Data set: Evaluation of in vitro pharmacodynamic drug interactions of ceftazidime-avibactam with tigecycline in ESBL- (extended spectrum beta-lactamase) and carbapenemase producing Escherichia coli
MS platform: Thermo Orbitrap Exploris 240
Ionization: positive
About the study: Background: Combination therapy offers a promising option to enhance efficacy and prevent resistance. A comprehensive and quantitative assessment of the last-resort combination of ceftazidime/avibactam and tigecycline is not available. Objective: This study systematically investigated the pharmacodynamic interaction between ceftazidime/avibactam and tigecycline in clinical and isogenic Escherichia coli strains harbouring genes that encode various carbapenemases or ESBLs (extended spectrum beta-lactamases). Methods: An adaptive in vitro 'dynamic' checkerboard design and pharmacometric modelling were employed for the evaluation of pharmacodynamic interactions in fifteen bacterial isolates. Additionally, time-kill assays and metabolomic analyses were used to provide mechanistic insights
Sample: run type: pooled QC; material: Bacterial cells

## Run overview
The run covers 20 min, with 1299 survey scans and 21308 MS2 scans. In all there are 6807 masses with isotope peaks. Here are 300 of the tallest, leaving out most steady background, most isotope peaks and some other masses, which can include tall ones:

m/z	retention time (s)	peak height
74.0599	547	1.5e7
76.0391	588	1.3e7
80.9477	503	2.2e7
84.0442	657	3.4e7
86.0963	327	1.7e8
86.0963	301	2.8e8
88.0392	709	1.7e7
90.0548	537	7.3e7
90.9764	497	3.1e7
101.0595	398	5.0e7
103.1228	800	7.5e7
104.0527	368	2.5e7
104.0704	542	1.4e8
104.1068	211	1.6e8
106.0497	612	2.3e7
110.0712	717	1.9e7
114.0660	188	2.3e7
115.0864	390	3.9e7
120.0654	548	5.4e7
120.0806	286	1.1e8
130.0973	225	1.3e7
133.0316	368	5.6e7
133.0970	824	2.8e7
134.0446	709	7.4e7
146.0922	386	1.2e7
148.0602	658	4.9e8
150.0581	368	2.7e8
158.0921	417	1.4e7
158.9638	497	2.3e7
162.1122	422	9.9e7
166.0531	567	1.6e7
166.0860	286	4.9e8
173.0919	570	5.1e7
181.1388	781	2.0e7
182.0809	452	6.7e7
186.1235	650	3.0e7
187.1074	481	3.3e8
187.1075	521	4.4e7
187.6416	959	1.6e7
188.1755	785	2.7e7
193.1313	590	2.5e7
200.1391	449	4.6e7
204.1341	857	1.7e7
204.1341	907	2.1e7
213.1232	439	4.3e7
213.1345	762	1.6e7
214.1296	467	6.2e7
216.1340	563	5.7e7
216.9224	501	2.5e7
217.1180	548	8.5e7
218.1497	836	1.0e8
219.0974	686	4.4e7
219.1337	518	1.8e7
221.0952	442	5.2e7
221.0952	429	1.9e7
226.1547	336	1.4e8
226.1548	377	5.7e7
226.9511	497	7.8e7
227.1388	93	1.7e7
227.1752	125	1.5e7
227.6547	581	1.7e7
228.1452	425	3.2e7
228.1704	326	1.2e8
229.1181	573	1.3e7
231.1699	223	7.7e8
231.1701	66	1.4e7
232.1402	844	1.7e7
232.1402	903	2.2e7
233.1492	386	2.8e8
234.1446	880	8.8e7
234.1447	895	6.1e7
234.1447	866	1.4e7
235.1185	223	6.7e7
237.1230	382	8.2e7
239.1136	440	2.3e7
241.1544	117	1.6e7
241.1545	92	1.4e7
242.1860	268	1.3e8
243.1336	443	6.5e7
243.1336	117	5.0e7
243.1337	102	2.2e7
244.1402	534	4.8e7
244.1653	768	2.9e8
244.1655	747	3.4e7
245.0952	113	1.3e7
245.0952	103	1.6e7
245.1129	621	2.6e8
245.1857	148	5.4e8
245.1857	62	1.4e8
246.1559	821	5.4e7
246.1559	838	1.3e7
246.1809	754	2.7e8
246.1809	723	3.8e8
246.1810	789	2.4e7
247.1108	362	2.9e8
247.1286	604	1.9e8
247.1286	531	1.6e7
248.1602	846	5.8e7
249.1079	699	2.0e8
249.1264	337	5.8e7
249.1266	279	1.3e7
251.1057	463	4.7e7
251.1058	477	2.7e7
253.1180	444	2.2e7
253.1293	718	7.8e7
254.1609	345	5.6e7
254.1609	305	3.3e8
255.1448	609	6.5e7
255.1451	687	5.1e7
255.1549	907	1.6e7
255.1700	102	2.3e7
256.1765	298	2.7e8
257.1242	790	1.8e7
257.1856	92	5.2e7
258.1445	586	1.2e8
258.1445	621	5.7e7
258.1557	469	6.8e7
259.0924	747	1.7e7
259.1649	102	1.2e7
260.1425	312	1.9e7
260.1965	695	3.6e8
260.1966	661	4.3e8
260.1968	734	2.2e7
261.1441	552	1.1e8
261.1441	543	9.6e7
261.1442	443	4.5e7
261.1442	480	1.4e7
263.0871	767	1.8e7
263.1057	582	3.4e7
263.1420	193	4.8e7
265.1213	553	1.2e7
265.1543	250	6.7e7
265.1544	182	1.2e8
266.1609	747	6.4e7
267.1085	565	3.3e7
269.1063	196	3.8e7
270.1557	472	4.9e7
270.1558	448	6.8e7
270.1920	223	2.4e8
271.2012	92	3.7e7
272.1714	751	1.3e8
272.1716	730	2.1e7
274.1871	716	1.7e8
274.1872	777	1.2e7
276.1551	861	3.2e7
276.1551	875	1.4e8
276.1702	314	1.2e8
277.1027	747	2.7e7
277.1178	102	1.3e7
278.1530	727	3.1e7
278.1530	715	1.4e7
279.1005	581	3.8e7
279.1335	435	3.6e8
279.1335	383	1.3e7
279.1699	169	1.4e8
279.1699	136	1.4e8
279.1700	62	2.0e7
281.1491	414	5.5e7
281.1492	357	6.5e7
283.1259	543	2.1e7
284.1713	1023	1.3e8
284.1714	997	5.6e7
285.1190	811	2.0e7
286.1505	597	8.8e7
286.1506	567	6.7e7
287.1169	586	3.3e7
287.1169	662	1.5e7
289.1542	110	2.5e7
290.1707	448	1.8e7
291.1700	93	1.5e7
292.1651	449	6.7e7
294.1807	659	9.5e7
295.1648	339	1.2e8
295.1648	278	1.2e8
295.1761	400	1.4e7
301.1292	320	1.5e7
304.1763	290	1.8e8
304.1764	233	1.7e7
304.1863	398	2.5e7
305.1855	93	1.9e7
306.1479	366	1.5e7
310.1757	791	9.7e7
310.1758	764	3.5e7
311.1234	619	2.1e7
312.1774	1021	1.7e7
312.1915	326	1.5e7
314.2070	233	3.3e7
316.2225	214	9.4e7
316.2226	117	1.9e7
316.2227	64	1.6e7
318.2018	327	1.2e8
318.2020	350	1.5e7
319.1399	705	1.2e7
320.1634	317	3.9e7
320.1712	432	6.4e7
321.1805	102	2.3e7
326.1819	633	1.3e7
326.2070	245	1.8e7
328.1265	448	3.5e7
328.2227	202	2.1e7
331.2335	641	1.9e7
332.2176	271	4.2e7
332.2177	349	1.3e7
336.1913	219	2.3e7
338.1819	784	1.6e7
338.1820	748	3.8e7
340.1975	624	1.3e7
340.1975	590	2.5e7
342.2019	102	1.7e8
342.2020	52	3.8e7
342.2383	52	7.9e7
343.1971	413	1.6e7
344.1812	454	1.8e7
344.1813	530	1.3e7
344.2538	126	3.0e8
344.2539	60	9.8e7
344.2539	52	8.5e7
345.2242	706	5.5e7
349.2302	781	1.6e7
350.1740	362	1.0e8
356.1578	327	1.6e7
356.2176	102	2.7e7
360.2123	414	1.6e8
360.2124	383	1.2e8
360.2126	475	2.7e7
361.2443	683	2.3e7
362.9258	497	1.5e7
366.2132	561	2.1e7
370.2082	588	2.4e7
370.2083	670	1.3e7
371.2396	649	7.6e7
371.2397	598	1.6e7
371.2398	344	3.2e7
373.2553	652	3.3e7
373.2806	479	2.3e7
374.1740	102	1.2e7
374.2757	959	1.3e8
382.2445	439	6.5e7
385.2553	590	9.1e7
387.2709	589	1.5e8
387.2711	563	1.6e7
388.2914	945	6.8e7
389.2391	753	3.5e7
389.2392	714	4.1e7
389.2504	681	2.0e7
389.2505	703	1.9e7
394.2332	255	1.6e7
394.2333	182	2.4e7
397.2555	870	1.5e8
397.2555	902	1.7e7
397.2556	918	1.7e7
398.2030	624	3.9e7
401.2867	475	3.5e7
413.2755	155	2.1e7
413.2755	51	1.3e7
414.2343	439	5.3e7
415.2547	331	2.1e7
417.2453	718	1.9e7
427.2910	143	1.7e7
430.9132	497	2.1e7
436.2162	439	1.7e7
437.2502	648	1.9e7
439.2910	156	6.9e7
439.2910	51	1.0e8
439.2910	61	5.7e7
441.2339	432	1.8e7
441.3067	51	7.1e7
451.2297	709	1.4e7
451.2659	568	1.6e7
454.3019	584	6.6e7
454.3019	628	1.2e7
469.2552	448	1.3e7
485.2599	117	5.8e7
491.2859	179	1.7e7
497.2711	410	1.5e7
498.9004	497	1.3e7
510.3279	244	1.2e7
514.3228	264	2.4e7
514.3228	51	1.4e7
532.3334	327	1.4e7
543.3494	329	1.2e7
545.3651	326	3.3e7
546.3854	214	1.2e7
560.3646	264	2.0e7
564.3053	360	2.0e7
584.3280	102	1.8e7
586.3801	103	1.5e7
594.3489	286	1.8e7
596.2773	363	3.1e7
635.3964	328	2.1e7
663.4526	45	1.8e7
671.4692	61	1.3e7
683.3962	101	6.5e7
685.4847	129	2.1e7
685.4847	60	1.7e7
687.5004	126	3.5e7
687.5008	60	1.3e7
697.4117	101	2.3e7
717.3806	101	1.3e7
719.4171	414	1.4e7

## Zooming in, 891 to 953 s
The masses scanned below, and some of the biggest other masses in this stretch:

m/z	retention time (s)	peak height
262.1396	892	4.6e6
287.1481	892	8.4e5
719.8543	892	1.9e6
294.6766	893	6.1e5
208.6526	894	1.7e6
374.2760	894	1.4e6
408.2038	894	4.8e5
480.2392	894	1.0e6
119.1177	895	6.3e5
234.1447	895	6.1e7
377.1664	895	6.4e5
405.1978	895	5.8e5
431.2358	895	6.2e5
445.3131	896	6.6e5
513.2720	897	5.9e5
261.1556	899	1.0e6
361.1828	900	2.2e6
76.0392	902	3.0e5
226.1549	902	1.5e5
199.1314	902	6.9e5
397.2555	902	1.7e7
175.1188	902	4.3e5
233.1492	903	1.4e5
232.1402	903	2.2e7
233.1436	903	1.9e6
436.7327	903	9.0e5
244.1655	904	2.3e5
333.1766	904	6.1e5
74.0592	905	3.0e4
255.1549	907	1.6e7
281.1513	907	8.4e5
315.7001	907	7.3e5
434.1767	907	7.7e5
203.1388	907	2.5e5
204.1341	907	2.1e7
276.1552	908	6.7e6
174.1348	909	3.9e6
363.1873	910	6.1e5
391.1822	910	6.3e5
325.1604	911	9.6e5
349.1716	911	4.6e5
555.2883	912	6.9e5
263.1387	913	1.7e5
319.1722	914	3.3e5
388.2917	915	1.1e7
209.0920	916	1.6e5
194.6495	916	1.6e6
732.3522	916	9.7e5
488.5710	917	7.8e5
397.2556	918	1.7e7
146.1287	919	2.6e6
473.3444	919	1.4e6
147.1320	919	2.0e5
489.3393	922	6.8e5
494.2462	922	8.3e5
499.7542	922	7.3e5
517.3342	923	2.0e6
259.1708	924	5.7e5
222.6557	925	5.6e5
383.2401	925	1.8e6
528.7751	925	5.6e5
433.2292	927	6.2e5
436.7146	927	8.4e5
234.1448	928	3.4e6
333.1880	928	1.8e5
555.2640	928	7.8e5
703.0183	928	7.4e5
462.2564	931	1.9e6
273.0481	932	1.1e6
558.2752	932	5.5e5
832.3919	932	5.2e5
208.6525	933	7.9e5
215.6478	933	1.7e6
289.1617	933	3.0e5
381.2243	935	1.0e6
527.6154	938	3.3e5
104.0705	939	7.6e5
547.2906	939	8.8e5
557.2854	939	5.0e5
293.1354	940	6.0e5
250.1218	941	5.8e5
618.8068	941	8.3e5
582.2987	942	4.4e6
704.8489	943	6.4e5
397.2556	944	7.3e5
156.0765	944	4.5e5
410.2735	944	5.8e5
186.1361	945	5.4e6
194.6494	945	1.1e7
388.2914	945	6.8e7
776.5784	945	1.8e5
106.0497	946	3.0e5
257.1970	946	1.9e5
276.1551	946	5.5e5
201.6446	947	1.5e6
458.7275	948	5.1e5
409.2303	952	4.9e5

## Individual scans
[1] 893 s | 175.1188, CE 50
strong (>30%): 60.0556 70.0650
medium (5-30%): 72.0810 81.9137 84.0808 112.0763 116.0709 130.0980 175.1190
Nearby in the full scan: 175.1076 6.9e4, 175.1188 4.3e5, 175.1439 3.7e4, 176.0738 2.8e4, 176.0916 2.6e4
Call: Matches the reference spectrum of Arginine. Formula C6H14N4O2, ion [M+H]+, structure N=C(N)NCCCC(N)C(=O)O. (Carboxylic acids and derivatives)

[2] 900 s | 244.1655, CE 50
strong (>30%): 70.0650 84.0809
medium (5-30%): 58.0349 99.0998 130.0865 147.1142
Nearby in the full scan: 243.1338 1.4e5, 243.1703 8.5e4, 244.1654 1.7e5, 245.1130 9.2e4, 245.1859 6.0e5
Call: Tentatively Lysylproline, NCCCCC(N)C(=O)N1CCCC1C(=O)O or a related isomer (C11H21N3O3, [M+H]+). (p = 0.50). Class: Carboxylic acids and derivatives.
Structure candidates for C11H21N3O3 [M+H]+, most likely first:
Lysylproline, NCCCCC(N)C(=O)N1CCCC1C(=O)O: 16%
prolyllysine, NCCCCC(NC(=O)C1CCCN1)C(=O)O: 14%
other: 70%

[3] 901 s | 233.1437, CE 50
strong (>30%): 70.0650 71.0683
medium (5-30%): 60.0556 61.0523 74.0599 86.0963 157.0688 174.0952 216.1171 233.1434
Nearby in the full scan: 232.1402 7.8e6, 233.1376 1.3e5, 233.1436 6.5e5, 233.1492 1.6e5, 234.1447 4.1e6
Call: Precursor loses NH3 to 216.1171. Tentatively Arginylglycine, N=C(N)NCCCC(N)C(=O)NCC(=O)O or a related isomer (C8H17N5O3, [M+H]+). (p = 0.58) Class: Carboxylic acids and derivatives. What was isolated is the M+1 isotope of that ion.

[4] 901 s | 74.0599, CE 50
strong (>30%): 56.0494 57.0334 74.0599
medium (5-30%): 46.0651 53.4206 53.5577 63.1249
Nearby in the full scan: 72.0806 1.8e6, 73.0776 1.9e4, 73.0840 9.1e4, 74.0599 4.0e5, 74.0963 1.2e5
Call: Precursor loses NH3 to 57.0334, H2O to 56.0494, CO to 46.0651. Likely formula C3H7NO ([M+H]+, ion C3H8NO+). (p = 0.89).
Structure candidates for C3H7NO [M+H]+, most likely first:
Aminoacetone, CC(=O)CN: 39%
Propanamide, CCC(N)=O: 9%
2-aminoprop-2-en-1-ol, C=C(N)CO: 3%
other: 49%

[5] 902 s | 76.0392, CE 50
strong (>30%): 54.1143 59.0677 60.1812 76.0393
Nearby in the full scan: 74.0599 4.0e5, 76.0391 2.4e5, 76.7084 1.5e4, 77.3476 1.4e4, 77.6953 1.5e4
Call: Best ion formula, uncertain: C2H6NO2+. A better scan would help confirm this. Some main peaks are unassigned, so the spectrum may be mixed.

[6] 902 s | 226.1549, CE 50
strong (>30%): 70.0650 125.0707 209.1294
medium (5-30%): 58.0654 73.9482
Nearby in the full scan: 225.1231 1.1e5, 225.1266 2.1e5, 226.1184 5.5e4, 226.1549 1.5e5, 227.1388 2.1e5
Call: Precursor loses NH3 to 209.1294. Likely formula C11H19N3O2 ([M+H]+, ion C11H20N3O2+). (p = 0.71) The spectrum may be mixed.

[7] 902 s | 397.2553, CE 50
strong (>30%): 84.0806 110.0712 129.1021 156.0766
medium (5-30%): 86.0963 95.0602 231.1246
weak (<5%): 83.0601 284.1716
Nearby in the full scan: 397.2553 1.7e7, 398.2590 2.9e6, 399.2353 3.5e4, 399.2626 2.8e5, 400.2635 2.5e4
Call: Tentatively CC(C)CC(NC(=O)C(Cc1cnc[nH]1)NC(=O)C(N)CCCCN)C(=O)O or a related isomer (C18H32N6O4, [M+H]+). (p = 0.53) Class: Polypeptides.

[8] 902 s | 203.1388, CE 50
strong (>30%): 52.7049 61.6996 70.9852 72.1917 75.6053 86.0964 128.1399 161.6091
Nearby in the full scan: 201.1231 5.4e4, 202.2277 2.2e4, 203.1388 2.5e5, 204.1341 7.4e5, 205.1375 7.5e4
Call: Likely formula C9H18N2O3 ([M+H]+, ion C9H19N2O3+). Some main peaks are unassigned, so the spectrum may be mixed.

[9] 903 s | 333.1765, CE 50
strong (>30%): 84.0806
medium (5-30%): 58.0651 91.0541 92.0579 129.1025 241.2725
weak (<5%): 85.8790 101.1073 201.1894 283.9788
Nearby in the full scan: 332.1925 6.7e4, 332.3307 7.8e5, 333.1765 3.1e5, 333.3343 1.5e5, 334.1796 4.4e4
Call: Likely formula C13H24N4O6 ([M+H]+, ion C13H25N4O6+). (p = 0.84)

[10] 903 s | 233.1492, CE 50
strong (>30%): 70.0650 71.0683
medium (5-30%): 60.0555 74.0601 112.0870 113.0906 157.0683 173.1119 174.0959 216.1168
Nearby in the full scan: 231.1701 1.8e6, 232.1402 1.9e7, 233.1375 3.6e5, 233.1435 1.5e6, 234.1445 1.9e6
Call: Likely formula C10H20N2O4 ([M+H]+, ion C10H21N2O4+). The spectrum may be mixed.

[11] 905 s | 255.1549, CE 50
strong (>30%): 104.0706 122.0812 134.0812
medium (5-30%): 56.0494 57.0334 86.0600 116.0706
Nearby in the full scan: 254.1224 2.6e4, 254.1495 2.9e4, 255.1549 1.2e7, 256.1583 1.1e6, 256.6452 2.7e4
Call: Likely formula C9H22N2O6 ([M+H]+, ion C9H23N2O6+). (p = 0.98).
Structure candidates for C9H22N2O6 [M+H]+, most likely first:
OCC(CO)(CO)NCNC(CO)(CO)CO (in silico): 21%
other: 79%

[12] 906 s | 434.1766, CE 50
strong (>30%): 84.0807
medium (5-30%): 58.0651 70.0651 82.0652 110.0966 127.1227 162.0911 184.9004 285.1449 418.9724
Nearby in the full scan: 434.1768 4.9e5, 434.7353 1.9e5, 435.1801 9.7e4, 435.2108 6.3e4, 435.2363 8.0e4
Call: Best formula C17H27N3O10 as [M+H]+; not identified further.

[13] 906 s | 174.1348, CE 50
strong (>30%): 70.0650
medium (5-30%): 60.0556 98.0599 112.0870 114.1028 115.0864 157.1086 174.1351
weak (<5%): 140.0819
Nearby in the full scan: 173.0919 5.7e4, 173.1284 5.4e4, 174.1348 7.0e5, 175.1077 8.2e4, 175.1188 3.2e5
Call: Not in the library, but it fragments like Arginine (N=C(N)NCCCC(N)C(=O)O) offset by -0.9840 = +HN -O. Likely C6H15N5O, observed as [M+H]+. Reads as O replaced by NH (such as acid to amide). The formula is firmer than the structure.

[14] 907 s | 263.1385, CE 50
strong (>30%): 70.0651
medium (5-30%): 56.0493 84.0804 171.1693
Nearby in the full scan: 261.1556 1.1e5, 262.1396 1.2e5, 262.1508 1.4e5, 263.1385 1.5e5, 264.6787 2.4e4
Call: Likely formula C14H18N2O3 ([M+H]+, ion C14H19N2O3+). (p = 0.97).
Structure candidates for C14H18N2O3 [M+H]+, most likely first:
Prolylyphenylalanine, O=C(O)C(Cc1ccccc1)NC(=O)C1CCCN1: 16%
other: 84%

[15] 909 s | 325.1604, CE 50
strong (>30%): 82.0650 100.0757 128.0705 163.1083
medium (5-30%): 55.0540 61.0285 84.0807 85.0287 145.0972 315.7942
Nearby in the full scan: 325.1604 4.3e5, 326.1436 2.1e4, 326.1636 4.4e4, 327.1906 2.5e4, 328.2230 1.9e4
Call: Likely formula C12H24N2O8 ([M+H]+, ion C12H25N2O8+). (p = 0.97).
Structure candidates for C12H24N2O8 [M+H]+, most likely first:
5-(beta-galactosyloxy)-lysine, NCC(CCC(N)C(=O)O)OC1OC(CO)C(O)C(O)C1O: 45%
other: 55%

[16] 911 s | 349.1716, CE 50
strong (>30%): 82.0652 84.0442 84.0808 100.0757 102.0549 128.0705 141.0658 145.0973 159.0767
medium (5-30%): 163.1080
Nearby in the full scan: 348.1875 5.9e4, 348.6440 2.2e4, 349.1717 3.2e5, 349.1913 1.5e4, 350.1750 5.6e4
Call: Likely formula C13H24N4O7 ([M+H]+, ion C13H25N4O7+). (p = 0.99)

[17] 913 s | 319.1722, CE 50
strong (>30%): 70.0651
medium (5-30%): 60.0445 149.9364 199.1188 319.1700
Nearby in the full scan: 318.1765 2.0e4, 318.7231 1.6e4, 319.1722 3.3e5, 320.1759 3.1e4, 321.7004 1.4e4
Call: Likely formula C11H22N6O5 ([M+H]+, ion C11H23N6O5+). (p = 0.96). Class: Polypeptides.
Structure candidates for C11H22N6O5 [M+H]+, most likely first:
Arg-Ser-Gly, NC(N)=NCCCC(N)C(=O)NC(CO)C(=O)NCC(=O)O: 41%
Ser-Arg-Gly, NC(N)=NCCCC(NC(=O)C(N)CO)C(=O)NCC(=O)O: 7%
other: 52%

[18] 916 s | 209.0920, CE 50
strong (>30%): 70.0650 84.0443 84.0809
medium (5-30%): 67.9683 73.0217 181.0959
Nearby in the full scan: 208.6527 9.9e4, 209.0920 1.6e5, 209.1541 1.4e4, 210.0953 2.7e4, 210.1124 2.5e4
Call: The ion is C10H13N2O3+. (p = 1.00). Class: Carboxylic acids and derivatives.
Structure candidates, most likely first:
1,7-diazatricyclo[7.3.0.03,7]dodecane-2,6,8-trione, O=C1C2CCC(=O)N2C(=O)C2CCCN12 as [M+H]+: 21%
Cyclo(Pro-Glu), O=C(O)CCC1NC(=O)C2CCCN2C1=O as [M+H-H2O]+: 10%
PyroGlu-Pro, O=C1CCC(C(=O)N2CCCC2C(=O)O)N1 as [M+H-H2O]+: 6%
other: 63%

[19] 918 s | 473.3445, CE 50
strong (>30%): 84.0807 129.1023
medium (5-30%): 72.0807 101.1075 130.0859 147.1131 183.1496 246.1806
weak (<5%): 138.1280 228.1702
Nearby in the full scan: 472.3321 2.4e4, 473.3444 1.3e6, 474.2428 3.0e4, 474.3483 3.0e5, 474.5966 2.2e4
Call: Likely formula C22H44N6O5 ([M+H]+, ion C22H45N6O5+). (p = 0.99). Class: Polypeptides.
Structure candidates for C22H44N6O5 [M+H]+, most likely first:
CC(C)C(NC(=O)C(N)CCCCN)C(=O)NC(C(=O)NC(CCCCN)C(=O)O)C(C)C (in silico): 21%
other: 79%

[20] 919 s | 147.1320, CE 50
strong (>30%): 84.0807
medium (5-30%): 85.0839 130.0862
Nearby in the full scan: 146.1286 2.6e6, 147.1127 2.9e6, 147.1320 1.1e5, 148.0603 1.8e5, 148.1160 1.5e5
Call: Tentatively Lysinamide, NCCCCC(N)C(N)=O (C6H15N3O, [M+H]+). (p = 0.61) Class: Carboxylic acids and derivatives. What was isolated is the M+1 isotope of that ion. The spectrum may be mixed.

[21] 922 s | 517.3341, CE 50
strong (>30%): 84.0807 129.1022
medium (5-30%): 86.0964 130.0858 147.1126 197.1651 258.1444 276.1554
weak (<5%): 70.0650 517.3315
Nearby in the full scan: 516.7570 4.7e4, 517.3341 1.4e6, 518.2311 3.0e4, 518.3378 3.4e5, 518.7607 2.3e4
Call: Likely formula C23H44N6O7 ([M+H]+, ion C23H45N6O7+). (p = 0.99) Class: Polypeptides.

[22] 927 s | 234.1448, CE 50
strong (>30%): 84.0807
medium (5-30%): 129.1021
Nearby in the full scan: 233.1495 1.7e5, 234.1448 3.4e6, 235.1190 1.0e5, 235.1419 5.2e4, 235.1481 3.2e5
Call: Likely formula C9H19N3O4 ([M+H]+, ion C9H20N3O4+). (p = 1.00). Class: Carboxylic acids and derivatives.
Structure candidates for C9H19N3O4 [M+H]+, most likely first:
Seryl-lysine, NCCCCC(NC(=O)C(N)CO)C(=O)O: 33%
Lysyl-serine, NCCCCC(N)C(=O)NC(CO)C(=O)O: 5%
other: 62%

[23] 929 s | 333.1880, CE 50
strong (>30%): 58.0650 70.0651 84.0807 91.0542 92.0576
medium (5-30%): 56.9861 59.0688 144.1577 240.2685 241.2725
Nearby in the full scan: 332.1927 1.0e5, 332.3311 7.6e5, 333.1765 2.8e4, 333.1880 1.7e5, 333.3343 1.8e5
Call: Likely formula C12H24N6O5 ([M+H]+, ion C12H25N6O5+). (p = 0.92).
Structure candidates for C12H24N6O5 [M+H]+, most likely first:
Arg-Thr-Gly, CC(O)C(NC(=O)C(N)CCCN=C(N)N)C(=O)NCC(=O)O: 33%
other: 67%

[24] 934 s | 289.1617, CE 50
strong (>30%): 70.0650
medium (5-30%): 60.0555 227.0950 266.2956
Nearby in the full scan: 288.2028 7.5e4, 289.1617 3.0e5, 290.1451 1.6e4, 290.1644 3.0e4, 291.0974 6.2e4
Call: Likely formula C10H20N6O4 ([M+H]+, ion C10H21N6O4+). (p = 0.97) Class: Carboxylic acids and derivatives.

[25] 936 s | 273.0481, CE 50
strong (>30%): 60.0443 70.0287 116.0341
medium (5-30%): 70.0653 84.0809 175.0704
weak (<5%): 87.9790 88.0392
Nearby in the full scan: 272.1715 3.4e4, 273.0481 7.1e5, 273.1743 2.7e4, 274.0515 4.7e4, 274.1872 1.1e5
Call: Likely formula C6H13N2O8P ([M+H]+, ion C6H14N2O8P+). (p = 0.99). Class: Carboxylic acids and derivatives.
Structure candidates for C6H13N2O8P [M+H]+, most likely first:
NC(CO)C(=O)NC(COP(=O)(O)O)C(=O)O (in silico): 13%
NC(COP(=O)(O)O)C(=O)NC(CO)C(=O)O (in silico): 7%
other: 80%

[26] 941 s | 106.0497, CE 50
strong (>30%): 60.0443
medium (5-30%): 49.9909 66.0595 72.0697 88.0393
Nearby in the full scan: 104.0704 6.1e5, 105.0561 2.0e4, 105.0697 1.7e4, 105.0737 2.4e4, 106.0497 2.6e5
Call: Likely formula C3H7NO3 ([M+H]+, ion C3H8NO3+). (p = 0.86). Class: Carboxylic acids and derivatives.
Structure candidates for C3H7NO3 [M+H]+, most likely first:
SERINE, NC(CO)C(=O)O: 38%
other: 62%

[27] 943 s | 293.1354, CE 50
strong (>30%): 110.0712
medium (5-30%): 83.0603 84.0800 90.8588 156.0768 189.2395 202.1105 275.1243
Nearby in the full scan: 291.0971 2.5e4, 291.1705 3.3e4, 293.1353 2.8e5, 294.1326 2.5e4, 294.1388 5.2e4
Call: Precursor loses H2O to 275.1243. [M+H]+ of C12H16N6O3; probably His-his, NC(Cc1c[nH]cn1)C(=O)NC(Cc1c[nH]cn1)C(=O)O or a near isomer. (p = 0.76) Class: Carboxylic acids and derivatives.

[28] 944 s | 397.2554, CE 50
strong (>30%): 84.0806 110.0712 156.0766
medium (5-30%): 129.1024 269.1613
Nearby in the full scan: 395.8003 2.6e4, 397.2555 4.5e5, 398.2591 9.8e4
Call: Tentatively CC(C)CC(NC(=O)C(N)CCCCN)C(=O)NC(Cc1cnc[nH]1)C(=O)O or a related isomer (C18H32N6O4, [M+H]+). (p = 0.52). Class: Polypeptides.
Structure candidates for C18H32N6O4 [M+H]+, most likely first:
CC(C)CC(NC(=O)C(N)CCCCN)C(=O)NC(Cc1cnc[nH]1)C(=O)O: 8%
CCC(C)C(NC(=O)C(N)CCCCN)C(=O)NC(Cc1cnc[nH]1)C(=O)O: 8%
other: 84%

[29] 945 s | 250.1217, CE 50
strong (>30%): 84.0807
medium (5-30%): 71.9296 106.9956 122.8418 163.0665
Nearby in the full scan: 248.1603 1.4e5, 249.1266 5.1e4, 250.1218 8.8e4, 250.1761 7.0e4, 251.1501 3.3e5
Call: Best ion formula, uncertain: C9H20N3O3S+. (p = 0.72). Class: Carboxylic acids and derivatives. A better scan would help confirm this.
Structure candidates for C9H19N3O3S [M+H]+, most likely first:
lysylcysteine, NCCCCC(N)C(=O)NC(CS)C(=O)O: 12%
cysteinyl-lysine, NCCCCC(NC(=O)C(N)CS)C(=O)O: 3%
other: 85%

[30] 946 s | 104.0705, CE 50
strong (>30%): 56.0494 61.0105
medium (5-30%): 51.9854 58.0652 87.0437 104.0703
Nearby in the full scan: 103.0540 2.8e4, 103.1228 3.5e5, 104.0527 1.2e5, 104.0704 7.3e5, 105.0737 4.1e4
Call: Precursor loses CH2O2 to 58.0652. Likely formula C4H9NO2 ([M+H]+, ion C4H10NO2+). (p = 0.86).
Structure candidates for C4H9NO2 [M+H]+, most likely first:
(3-aminooxetan-3-yl)methanol, NC1(CO)COC1: 11%
other: 89%

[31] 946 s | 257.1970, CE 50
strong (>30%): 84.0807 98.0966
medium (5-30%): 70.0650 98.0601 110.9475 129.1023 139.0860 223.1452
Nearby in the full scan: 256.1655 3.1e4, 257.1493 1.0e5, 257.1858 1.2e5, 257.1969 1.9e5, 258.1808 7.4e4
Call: The ion is C12H25N4O2+. (p = 0.93) Class: Carboxylic acids and derivatives.

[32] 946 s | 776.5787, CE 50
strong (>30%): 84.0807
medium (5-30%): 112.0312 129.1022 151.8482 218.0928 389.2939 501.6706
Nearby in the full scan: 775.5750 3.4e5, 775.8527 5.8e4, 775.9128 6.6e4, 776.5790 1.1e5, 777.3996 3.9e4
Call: Small ions: 129.1022 C6H13N2O+, 84.0807 C5H10N+. Often a marker: 84.0807 (lysine or pipecolate immonium); isomers are possible. No formula scored well. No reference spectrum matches.

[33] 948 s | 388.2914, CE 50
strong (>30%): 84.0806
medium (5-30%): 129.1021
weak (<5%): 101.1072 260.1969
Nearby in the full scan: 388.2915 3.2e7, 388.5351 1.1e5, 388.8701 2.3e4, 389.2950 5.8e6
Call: Likely formula C18H37N5O4 ([M+H]+, ion C18H38N5O4+). (p = 0.98).
Structure candidates for C18H37N5O4 [M+H]+, most likely first:
lysylleucyllysine, CC(C)CC(NC(=O)C(N)CCCCN)C(=O)NC(CCCCN)C(=O)O: 13%
leucyllysyllysine, CC(C)CC(N)C(=O)NC(CCCCN)C(=O)NC(CCCCN)C(=O)O: 4%
lysylisoleucyllysine, CCC(C)C(NC(=O)C(N)CCCCN)C(=O)NC(CCCCN)C(=O)O: 4%
other: 79%

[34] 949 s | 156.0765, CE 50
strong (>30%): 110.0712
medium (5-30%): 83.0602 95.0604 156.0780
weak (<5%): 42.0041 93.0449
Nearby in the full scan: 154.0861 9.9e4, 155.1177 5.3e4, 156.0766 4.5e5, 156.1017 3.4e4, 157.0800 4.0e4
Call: The ion is C6H10N3O2+. (p = 1.00) Class: Carboxylic acids and derivatives. May be an in-source fragment.

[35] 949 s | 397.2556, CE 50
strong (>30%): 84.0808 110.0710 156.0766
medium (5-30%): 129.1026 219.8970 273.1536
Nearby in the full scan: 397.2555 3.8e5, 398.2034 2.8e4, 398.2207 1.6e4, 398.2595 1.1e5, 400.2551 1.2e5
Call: Tentatively CC(C)CC(NC(=O)C(N)CCCCN)C(=O)NC(Cc1cnc[nH]1)C(=O)O or a related isomer (C18H32N6O4, [M+H]+). (p = 0.52). Class: Polypeptides.
Structure candidates for C18H32N6O4 [M+H]+, most likely first:
CC(C)CC(NC(=O)C(N)CCCCN)C(=O)NC(Cc1cnc[nH]1)C(=O)O: 8%
CCC(C)C(NC(=O)C(N)CCCCN)C(=O)NC(Cc1cnc[nH]1)C(=O)O: 8%
other: 84%

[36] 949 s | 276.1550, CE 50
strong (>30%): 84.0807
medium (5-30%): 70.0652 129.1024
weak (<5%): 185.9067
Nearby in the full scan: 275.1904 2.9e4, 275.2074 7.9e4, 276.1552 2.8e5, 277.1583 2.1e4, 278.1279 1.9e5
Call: Tentatively lysylglutamic acid, NCCCCC(N)C(=O)NC(CCC(=O)O)C(=O)O or a related isomer (C11H21N3O5, [M+H]+). (p = 0.53) Class: Carboxylic acids and derivatives.

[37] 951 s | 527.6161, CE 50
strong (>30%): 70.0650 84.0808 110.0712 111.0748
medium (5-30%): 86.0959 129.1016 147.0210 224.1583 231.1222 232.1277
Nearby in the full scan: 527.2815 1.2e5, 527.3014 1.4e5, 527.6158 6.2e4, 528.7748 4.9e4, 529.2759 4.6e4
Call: Small ions: 110.0712 C5H8N3+, 86.0959 C5H12N+, 84.0808 C5H10N+, 70.0650 C4H8N+. Often a marker: 110.0712 (histidine immonium), 86.0959 (leucine or isoleucine immonium), 84.0808 (lysine or pipecolate immonium); isomers are possible. No formula scored well. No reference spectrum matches. The spectrum may be mixed.

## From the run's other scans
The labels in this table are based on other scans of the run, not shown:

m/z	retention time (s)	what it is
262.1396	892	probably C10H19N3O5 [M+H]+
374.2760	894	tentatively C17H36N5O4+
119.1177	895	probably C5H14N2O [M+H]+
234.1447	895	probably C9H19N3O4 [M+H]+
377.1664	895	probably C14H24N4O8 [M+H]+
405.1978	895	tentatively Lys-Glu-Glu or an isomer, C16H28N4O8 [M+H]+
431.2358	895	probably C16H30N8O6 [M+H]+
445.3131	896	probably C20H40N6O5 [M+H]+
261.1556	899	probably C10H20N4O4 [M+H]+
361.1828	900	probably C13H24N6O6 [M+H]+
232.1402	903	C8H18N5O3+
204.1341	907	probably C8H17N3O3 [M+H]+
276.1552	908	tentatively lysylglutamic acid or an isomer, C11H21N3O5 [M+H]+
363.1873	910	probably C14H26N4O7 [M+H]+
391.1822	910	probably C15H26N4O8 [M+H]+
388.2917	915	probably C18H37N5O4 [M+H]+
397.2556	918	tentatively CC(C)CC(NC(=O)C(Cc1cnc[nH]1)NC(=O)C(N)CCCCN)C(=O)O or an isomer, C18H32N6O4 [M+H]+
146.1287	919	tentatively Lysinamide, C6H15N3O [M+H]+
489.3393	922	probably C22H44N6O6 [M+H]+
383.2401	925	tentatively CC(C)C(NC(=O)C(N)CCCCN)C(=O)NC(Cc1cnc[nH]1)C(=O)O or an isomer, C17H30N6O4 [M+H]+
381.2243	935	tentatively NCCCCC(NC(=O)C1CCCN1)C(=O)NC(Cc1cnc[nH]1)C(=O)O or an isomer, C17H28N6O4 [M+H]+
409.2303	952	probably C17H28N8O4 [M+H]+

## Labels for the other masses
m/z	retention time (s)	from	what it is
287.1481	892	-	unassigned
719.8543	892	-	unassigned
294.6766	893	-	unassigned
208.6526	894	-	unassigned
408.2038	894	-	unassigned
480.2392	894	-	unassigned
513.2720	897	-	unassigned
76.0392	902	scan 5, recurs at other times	tentatively C2H6NO2+ (the spectrum may be mixed) (perhaps background, or a peak's tail)
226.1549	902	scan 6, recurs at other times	probably C11H19N3O2 [M+H]+ (the spectrum may be mixed) (perhaps background, or a peak's tail)
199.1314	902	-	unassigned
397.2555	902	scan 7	tentatively CC(C)CC(NC(=O)C(Cc1cnc[nH]1)NC(=O)C(N)CCCCN)C(=O)O or an isomer, C18H32N6O4 [M+H]+
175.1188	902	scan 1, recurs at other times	putatively Arginine, C6H14N4O2 [M+H]+ (perhaps background, or a peak's tail)
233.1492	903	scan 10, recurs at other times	probably C10H20N2O4 [M+H]+ (the spectrum may be mixed) (perhaps background, or a peak's tail)
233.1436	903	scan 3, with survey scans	probably an isotope peak of 232.1402
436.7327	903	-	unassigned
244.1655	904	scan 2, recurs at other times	tentatively Lysylproline or an isomer, C11H21N3O3 [M+H]+ (perhaps background, or a peak's tail)
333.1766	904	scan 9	probably C13H24N4O6 [M+H]+
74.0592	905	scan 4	probably C3H7NO [M+H]+
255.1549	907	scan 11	probably C9H22N2O6 [M+H]+
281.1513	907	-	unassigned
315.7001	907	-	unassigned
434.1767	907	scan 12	probably C17H27N3O10 [M+H]+
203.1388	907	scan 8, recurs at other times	probably C9H18N2O3 [M+H]+ (the spectrum may be mixed) (perhaps background, or a peak's tail)
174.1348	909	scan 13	probably C6H15N5O [M+H]+
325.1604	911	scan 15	probably C12H24N2O8 [M+H]+
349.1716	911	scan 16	probably C13H24N4O7 [M+H]+
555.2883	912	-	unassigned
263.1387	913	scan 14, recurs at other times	probably C14H18N2O3 [M+H]+ (perhaps background, or a peak's tail)
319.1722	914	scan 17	probably C11H22N6O5 [M+H]+
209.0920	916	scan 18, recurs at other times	C10H13N2O3+ (perhaps background, or a peak's tail)
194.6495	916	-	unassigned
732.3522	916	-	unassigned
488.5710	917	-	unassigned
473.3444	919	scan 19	probably C22H44N6O5 [M+H]+
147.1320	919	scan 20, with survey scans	probably an isotope peak of 146.1287
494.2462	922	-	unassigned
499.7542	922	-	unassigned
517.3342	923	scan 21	probably C23H44N6O7 [M+H]+
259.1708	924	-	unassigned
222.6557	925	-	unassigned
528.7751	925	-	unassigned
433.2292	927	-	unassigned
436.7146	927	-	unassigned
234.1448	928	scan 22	probably C9H19N3O4 [M+H]+
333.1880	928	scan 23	probably C12H24N6O5 [M+H]+
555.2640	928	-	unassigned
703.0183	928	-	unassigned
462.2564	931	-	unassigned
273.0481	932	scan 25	probably C6H13N2O8P [M+H]+
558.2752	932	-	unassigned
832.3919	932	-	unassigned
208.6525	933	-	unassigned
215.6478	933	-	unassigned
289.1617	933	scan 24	probably C10H20N6O4 [M+H]+
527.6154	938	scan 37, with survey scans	probably an isotope peak of 527.2813
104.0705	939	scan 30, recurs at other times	probably C4H9NO2 [M+H]+ (perhaps background, or a peak's tail)
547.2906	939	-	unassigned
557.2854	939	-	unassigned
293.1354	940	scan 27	likely His-his or an isomer, C12H16N6O3 [M+H]+
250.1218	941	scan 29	tentatively C9H20N3O3S+
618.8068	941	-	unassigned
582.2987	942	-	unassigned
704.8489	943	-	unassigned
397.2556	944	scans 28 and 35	tentatively CC(C)CC(NC(=O)C(N)CCCCN)C(=O)NC(Cc1cnc[nH]1)C(=O)O or an isomer, C18H32N6O4 [M+H]+
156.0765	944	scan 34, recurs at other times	C6H10N3O2+ (perhaps background, or a peak's tail)
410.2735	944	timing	probably [M+Na]+ of the molecule that gives 388.2914 (C18H37N5O4)
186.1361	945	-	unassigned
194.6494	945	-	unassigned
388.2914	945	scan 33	probably C18H37N5O4 [M+H]+
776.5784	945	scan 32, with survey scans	probably an isotope peak of 775.5749
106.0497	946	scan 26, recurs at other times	probably C3H7NO3 [M+H]+ (perhaps background, or a peak's tail)
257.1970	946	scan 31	C12H25N4O2+
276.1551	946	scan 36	tentatively lysylglutamic acid or an isomer, C11H21N3O5 [M+H]+
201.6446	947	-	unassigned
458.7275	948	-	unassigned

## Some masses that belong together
- At 945 s, 2 masses probably come from one molecule, C18H37N5O4: 388.2914 [M+H]+ and 410.2735 [M+Na]+.